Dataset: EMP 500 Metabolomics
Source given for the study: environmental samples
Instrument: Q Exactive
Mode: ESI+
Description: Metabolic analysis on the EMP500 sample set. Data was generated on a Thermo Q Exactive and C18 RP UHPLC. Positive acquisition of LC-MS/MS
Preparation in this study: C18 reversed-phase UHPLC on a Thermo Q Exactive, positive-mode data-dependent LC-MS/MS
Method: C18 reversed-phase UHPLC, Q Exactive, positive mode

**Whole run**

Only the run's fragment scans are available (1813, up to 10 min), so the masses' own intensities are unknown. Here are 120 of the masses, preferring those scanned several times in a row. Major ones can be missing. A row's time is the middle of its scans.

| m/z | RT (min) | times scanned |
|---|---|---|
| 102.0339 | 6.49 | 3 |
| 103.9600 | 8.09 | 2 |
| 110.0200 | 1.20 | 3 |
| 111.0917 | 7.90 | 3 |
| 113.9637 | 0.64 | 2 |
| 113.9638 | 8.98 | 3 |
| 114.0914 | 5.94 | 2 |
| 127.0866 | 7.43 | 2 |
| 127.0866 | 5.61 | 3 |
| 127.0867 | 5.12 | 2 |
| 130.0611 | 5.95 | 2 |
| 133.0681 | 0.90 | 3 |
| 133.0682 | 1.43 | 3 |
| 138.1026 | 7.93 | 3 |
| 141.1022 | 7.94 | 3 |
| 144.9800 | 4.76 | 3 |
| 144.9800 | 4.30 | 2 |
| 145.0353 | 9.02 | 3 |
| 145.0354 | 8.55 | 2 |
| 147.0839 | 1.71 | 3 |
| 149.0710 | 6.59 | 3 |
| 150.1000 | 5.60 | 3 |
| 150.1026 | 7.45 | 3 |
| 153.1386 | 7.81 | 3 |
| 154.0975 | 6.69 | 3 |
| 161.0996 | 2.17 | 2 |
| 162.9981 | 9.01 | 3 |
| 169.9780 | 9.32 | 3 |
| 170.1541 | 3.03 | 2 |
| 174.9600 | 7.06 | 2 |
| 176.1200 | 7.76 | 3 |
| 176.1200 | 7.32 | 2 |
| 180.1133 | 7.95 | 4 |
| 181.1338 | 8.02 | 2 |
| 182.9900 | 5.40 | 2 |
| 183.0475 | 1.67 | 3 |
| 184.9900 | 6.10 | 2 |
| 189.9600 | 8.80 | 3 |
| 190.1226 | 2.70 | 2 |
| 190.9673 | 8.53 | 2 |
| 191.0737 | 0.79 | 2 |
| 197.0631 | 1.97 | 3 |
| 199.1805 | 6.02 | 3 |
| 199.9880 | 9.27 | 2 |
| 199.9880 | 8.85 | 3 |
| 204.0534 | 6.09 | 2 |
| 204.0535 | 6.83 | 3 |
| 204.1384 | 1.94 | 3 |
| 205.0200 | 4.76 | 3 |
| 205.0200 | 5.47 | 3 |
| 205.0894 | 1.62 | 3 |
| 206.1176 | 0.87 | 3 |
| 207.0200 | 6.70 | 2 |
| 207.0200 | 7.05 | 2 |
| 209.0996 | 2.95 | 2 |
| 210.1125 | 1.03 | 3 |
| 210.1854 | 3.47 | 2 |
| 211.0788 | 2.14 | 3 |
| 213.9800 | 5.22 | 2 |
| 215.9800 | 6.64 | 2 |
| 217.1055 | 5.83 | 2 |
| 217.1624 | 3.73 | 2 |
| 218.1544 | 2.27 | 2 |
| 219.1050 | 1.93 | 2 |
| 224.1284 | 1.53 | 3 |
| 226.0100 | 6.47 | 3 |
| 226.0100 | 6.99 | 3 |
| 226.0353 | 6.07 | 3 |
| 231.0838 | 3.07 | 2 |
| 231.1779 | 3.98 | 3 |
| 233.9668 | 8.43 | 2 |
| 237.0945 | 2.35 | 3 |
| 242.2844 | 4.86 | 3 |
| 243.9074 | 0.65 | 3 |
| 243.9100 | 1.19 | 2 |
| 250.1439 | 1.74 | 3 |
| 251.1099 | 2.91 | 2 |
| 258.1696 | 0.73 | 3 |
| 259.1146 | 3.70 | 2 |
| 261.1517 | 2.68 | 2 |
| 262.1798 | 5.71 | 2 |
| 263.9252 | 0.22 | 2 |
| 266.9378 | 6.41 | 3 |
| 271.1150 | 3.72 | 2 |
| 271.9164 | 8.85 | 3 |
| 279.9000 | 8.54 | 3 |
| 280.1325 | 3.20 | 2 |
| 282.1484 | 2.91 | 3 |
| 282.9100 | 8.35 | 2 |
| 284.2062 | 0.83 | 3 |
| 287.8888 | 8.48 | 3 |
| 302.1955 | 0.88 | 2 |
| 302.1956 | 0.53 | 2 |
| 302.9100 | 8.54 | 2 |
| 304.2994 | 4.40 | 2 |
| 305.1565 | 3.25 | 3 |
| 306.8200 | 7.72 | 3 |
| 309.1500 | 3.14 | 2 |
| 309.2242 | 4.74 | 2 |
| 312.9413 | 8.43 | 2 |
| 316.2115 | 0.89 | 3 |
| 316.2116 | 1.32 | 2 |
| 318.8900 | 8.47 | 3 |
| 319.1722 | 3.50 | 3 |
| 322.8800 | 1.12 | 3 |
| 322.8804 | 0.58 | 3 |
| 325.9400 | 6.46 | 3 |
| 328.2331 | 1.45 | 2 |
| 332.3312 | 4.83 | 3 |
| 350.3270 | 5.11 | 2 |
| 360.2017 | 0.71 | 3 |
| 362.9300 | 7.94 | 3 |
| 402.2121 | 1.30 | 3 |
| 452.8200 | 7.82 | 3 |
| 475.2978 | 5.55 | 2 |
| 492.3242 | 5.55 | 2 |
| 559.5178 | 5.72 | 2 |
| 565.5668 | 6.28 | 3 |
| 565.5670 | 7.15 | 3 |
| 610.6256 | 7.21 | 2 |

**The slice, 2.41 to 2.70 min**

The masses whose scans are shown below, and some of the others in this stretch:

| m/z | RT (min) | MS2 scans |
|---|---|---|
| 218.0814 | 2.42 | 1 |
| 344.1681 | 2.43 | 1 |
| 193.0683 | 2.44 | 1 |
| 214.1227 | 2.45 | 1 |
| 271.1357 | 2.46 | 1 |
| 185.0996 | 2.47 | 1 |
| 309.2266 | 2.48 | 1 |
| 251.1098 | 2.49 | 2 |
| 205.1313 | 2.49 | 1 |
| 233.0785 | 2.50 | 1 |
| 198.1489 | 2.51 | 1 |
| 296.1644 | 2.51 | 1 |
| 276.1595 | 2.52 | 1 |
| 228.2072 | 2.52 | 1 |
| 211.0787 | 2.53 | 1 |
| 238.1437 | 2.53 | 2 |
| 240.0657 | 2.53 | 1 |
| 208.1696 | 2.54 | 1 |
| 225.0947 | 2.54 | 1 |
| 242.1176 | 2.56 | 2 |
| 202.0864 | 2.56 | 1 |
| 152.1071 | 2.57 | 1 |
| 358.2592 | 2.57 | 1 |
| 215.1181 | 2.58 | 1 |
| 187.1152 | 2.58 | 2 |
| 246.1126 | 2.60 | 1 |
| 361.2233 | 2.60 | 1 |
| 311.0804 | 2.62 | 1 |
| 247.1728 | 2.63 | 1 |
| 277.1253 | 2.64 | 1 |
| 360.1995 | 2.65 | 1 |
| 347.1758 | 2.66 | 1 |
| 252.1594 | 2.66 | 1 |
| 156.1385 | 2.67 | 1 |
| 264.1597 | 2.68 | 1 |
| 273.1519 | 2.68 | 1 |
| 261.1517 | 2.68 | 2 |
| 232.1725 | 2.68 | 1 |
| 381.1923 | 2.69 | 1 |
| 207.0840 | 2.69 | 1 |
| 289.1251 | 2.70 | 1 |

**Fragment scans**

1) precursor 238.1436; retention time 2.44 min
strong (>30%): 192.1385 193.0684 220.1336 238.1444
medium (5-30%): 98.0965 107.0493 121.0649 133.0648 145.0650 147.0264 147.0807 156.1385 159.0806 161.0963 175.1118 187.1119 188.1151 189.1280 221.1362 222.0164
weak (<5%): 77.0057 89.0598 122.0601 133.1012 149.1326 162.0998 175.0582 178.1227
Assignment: Ion formula C13H20NO3+; adduct and structure open.
Peak assignments:
238.1444 C13H20NO3+ (precursor)
220.1336 C13H18NO2+ loss of H2O
192.1385 C12H18NO+ loss of CH2O2
178.1227 C11H16NO+ loss of C2H4O2
175.1118 C12H15O+ loss of CH5NO2
161.0963 C11H13O+ loss of C2H7NO2
159.0806 C11H11O+
156.1385 C9H18NO+ loss of C4H2O2
147.0807 C10H11O+ loss of C3H9NO2
145.0650 C10H9O+
133.0648 C9H9O+
121.0649 C8H9O+
107.0493 C7H7O+
98.0965 C6H12N+

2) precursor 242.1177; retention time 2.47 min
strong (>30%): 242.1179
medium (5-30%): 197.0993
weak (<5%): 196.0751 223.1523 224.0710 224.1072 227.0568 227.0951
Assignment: Tentative composition C15H16NO2+.

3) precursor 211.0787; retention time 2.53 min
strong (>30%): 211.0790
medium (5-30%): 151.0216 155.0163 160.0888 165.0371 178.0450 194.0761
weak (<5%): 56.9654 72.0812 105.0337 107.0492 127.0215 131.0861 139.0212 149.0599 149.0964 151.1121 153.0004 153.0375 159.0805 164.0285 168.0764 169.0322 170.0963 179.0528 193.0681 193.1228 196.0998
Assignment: Likely formula C11H14O2S ([M+H]+, ion C11H15O2S+).
Peak assignments:
211.0790 C11H15O2S+ (precursor)
194.0761 C11H14OS+•
193.0681 C11H13OS+ loss of H2O
179.0528 C10H11OS+ loss of CH4O
178.0450 C10H10OS+•
169.0322 C8H9O2S+ loss of C3H6
165.0371 C9H9OS+ loss of C2H6O
164.0285 C9H8OS+•
160.0888 C11H12O+•
159.0805 C11H11O+
155.0163 C7H7O2S+ loss of C4H8
153.0375 C8H9OS+ loss of C3H6O
153.0004 C7H5O2S+ loss of C4H10
151.1121 C10H15O+ loss of COS
151.0216 C8H7OS+ loss of C3H8O
149.0964 C10H13O+ loss of CH2OS
149.0599 C9H9O2+ loss of C2H6S
139.0212 C7H7OS+ loss of C4H8O
131.0861 C10H11+ loss of CH4O2S
127.0215 C6H7OS+ loss of C5H8O
107.0492 C7H7O+
105.0337 C7H5O+

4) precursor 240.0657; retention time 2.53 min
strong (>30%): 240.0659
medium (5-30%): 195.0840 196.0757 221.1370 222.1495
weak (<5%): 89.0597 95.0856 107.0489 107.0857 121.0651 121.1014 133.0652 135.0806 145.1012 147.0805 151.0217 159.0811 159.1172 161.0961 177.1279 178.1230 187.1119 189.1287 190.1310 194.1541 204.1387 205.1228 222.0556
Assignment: Mass differences fit H2O to 222.0556, CO2 to 196.0757. Low-mass fragments fit 89.0597 C4H9O2+.

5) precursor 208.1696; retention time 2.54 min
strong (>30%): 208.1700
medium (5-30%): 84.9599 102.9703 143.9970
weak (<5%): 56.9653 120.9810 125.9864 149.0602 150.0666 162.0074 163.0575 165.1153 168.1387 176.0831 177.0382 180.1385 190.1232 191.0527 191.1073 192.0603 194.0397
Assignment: Tentative composition C13H22NO+. This ion alone may not settle the call.

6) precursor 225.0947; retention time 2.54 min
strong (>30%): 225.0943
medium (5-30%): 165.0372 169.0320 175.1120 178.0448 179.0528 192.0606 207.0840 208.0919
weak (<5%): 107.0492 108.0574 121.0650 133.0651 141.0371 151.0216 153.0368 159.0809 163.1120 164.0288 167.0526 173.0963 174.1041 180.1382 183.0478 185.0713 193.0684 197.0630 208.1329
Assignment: Ion formula C12H17O2S+; adduct and structure open.
Peak assignments:
225.0943 C12H17O2S+ (precursor)
208.0919 C12H16OS+•
207.0840 C12H15OS+ loss of H2O
197.0630 C10H13O2S+ loss of C2H4
193.0684 C11H13OS+ loss of CH4O
192.0606 C11H12OS+•
183.0478 C9H11O2S+ loss of C3H6
179.0528 C10H11OS+ loss of C2H6O
178.0448 C10H10OS+•
175.1120 C12H15O+ loss of H2OS
174.1041 C12H14O+•
173.0963 C12H13O+
169.0320 C8H9O2S+ loss of C4H8
167.0526 C9H11OS+ loss of C3H6O
165.0372 C9H9OS+ loss of C3H8O
163.1120 C11H15O+ loss of CH2OS
159.0809 C11H11O+
153.0368 C8H9OS+ loss of C4H8O
151.0216 C8H7OS+ loss of C4H10O
141.0371 C7H9OS+ loss of C5H8O
133.0651 C9H9O+ loss of C3H8OS
121.0650 C8H9O+
107.0492 C7H7O+

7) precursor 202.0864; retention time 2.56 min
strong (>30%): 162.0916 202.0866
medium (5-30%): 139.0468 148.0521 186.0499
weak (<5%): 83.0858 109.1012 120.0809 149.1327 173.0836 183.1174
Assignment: Tentative composition C12H12NO2+.
Peak assignments:
202.0866 C12H12NO2+ (precursor)
148.0521 C9H8O2+•

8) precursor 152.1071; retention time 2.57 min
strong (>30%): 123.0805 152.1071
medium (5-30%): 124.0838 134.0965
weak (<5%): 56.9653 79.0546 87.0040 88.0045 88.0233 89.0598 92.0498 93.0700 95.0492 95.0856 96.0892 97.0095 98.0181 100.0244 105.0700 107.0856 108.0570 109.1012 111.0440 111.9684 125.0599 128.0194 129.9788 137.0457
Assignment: Likely formula C9H13NO ([M+H]+, ion C9H14NO+).
Peak assignments:
152.1071 C9H14NO+ (precursor)
134.0965 C9H12N+ loss of H2O
123.0805 C8H11O+ loss of CH3N
107.0856 C8H11+ loss of CH3NO
105.0700 C8H9+ loss of CH5NO
95.0856 C7H11+ loss of C2H3NO
95.0492 C6H7O+ loss of C3H7N
93.0700 C7H9+ loss of C2H5NO
92.0498 C6H6N+ loss of C3H8O
Possible structures for C9H13NO [M+H]+ (probability):
13% 1-azatricyclo[3.3.1.13,7]decan-4-one, O=C1C2CC3CC1CN(C3)C2
6% 3,5,7-trimethyl-1,3-dihydroazepin-2-one, CC1=CC(C)C(=O)NC(C)=C1
5% 2-Acetyl-3-ethylidene-3,4,5,6-tetrahydropyridine, CC=C1CCCN=C1C(C)=O
76% none of these

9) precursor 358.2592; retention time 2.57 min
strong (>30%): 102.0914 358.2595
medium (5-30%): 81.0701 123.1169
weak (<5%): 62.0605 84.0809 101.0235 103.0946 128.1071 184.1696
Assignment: Tentative composition C19H36NO5+.
Peak assignments:
358.2595 C19H36NO5+ (precursor)
128.1071 C7H14NO+
123.1169 C9H15+
102.0914 C5H12NO+
101.0235 C4H5O3+
81.0701 C6H9+
62.0605 C2H8NO+

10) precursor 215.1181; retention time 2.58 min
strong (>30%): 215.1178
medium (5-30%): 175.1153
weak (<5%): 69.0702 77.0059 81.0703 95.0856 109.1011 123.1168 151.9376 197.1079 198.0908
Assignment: Mass differences fit NH3 to 198.0908. Low-mass fragments fit 123.1168 C9H15+, 109.1011 C8H13+, 95.0856 C7H11+, 81.0703 C6H9+, 69.0702 C5H9+.

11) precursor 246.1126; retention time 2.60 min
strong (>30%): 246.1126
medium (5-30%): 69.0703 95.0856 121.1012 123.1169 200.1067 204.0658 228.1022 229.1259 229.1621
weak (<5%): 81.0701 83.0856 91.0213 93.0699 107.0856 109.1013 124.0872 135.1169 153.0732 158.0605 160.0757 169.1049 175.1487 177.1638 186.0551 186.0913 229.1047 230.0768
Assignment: Ion formula C14H16NO3+; adduct and structure open.
Peak assignments:
246.1126 C14H16NO3+ (precursor)
228.1022 C14H14NO2+ loss of H2O
204.0658 C11H10NO3+ loss of C3H6
200.1067 C13H14NO+ loss of CH2O2
186.0913 C12H12NO+ loss of C2H4O2
186.0551 C11H8NO2+ loss of C3H8O
160.0757 C10H10NO+ loss of C4H6O2
158.0605 C10H8NO+ loss of C4H8O2
121.1012 C9H13+
109.1013 C8H13+
107.0856 C8H11+
95.0856 C7H11+
93.0699 C7H9+
83.0856 C6H11+
81.0701 C6H9+
69.0703 C5H9+

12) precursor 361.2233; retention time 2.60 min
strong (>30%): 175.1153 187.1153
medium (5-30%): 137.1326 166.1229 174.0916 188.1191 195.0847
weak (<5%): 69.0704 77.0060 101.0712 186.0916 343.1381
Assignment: Low-mass fragments fit 166.1229 C10H16NO+, 137.1326 C10H17+.

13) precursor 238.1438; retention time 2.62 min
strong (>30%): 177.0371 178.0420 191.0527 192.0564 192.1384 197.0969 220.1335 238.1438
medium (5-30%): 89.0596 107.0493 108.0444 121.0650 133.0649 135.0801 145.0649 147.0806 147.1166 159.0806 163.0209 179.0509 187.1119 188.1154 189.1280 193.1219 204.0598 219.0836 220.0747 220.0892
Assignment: Tentative composition C13H20NO3+.

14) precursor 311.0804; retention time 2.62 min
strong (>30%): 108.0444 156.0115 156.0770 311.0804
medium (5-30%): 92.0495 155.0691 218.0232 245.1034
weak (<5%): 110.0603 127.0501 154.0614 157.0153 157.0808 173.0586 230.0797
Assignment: [M+H]+ of Sulfadimethoxine (C12H14N4O4S); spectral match. COc1cc(NS(=O)(=O)c2ccc(N)cc2)nc(OC)n1 Alternative with the same formula: Sulfadoxine (COc1ncnc(NS(=O)(=O)c2ccc(N)cc2)c1OC). Class: Benzene and substituted derivatives.
Peak assignments:
311.0804 C12H15N4O4S+ (precursor)
245.1034 C12H13N4O2+ loss of H2O2S
218.0232 C6H8N3O4S+ loss of C6H7N
156.0770 C6H10N3O2+
156.0115 C6H6NO2S+
154.0614 C6H8N3O2+
127.0501 C5H7N2O2+
110.0603 C6H8NO+
108.0444 C6H6NO+
92.0495 C6H6N+

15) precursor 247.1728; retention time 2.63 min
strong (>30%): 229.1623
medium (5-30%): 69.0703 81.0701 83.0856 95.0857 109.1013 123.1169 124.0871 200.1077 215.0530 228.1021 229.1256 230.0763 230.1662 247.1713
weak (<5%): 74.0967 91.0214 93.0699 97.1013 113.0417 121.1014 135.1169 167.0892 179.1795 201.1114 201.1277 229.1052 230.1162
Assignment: Tentative composition C13H27O2S+.
Peak assignments:
247.1713 C13H27O2S+ (precursor)
229.1623 C13H25OS+ loss of H2O
123.1169 C9H15+
121.1014 C9H13+
109.1013 C8H13+
95.0857 C7H11+
91.0214 C3H7OS+
83.0856 C6H11+
81.0701 C6H9+
69.0703 C5H9+

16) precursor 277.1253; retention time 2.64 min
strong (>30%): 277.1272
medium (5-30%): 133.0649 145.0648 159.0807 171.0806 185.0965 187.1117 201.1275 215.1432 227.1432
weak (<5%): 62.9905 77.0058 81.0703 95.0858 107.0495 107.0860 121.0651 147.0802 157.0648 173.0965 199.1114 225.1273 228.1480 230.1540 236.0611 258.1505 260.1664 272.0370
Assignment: Tentative composition C16H21O2S+.
Peak assignments:
277.1272 C16H21O2S+ (precursor)
227.1432 C16H19O+ loss of H2OS
225.1273 C16H17O+
215.1432 C15H19O+ loss of CH2OS
201.1275 C14H17O+ loss of C2H4OS
199.1114 C14H15O+ loss of C2H6OS
187.1117 C13H15O+ loss of C3H6OS
185.0965 C13H13O+ loss of C3H8OS
173.0965 C12H13O+
171.0806 C12H11O+
159.0807 C11H11O+
157.0648 C11H9O+
147.0802 C10H11O+
145.0648 C10H9O+
133.0649 C9H9O+
121.0651 C8H9O+
107.0860 C8H11+
107.0495 C7H7O+
95.0858 C7H11+
81.0703 C6H9+
77.0058 C2H5OS+
62.9905 CH3OS+

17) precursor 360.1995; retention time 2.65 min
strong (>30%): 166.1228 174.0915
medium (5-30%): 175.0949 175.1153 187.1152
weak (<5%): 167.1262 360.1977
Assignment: Tentative composition C15H31NNaO7+. This ion alone may not settle the call.
Peak assignments:
360.1977 C15H31NNaO7+ (precursor)
174.0915 C11H12NO+
166.1228 C10H16NO+

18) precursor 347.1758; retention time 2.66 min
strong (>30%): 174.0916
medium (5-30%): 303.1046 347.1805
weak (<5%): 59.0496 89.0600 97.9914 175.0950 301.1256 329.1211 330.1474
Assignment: Tentative composition C22H23N2O2+.
Peak assignments:
174.0916 C11H12NO+

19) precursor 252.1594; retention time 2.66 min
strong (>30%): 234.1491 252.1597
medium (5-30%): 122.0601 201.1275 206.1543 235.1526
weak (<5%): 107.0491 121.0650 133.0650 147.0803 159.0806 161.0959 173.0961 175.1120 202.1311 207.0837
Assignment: Likely formula C14H21NO3 ([M+H]+, ion C14H22NO3+).
Peak assignments:
252.1597 C14H22NO3+ (precursor)
234.1491 C14H20NO2+ loss of H2O
206.1543 C13H20NO+ loss of CH2O2
175.1120 C12H15O+ loss of C2H7NO2
159.0806 C11H11O+
122.0601 C7H8NO+
107.0491 C7H7O+

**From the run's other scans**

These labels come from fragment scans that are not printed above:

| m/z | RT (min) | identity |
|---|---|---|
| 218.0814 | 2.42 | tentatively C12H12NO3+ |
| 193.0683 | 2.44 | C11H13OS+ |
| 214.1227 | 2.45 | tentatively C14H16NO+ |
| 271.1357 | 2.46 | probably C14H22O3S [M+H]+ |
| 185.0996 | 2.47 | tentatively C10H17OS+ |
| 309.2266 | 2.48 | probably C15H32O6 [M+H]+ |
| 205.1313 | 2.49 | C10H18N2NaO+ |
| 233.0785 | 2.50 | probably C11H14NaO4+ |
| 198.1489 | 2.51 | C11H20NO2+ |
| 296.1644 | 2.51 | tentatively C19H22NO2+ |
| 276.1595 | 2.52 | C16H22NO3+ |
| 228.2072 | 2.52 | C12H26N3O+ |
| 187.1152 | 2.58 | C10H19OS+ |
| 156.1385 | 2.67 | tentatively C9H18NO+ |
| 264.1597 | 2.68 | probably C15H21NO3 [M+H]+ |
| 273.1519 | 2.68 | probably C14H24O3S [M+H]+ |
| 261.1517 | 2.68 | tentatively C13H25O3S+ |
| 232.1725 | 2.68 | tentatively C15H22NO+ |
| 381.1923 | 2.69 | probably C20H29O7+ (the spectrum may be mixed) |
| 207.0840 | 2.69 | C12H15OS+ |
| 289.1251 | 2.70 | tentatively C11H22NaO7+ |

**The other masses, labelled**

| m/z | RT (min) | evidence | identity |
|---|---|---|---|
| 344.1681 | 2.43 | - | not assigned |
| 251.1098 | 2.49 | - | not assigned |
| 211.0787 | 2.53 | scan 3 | probably C11H14O2S [M+H]+ |
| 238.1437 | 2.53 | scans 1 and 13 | C13H20NO3+ |
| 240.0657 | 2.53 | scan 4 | not assigned |
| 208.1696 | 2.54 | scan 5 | tentatively C13H22NO+ |
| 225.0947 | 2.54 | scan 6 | C12H17O2S+ |
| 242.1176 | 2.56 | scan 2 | tentatively C15H16NO2+ |
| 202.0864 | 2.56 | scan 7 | tentatively C12H12NO2+ |
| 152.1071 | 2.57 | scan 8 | probably C9H13NO [M+H]+ |
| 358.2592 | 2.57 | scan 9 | tentatively C19H36NO5+ |
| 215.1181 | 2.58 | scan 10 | not assigned |
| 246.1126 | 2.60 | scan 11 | C14H16NO3+ |
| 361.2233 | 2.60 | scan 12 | not assigned |
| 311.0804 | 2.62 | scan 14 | putatively Sulfadimethoxine or an isomer, C12H14N4O4S [M+H]+, often an added standard |
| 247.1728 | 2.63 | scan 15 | tentatively C13H27O2S+ |
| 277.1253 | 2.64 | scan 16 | tentatively C16H21O2S+ |
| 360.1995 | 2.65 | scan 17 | tentatively C15H31NNaO7+ |
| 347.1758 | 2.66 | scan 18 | tentatively C22H23N2O2+ |
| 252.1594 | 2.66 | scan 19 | probably C14H21NO3 [M+H]+ |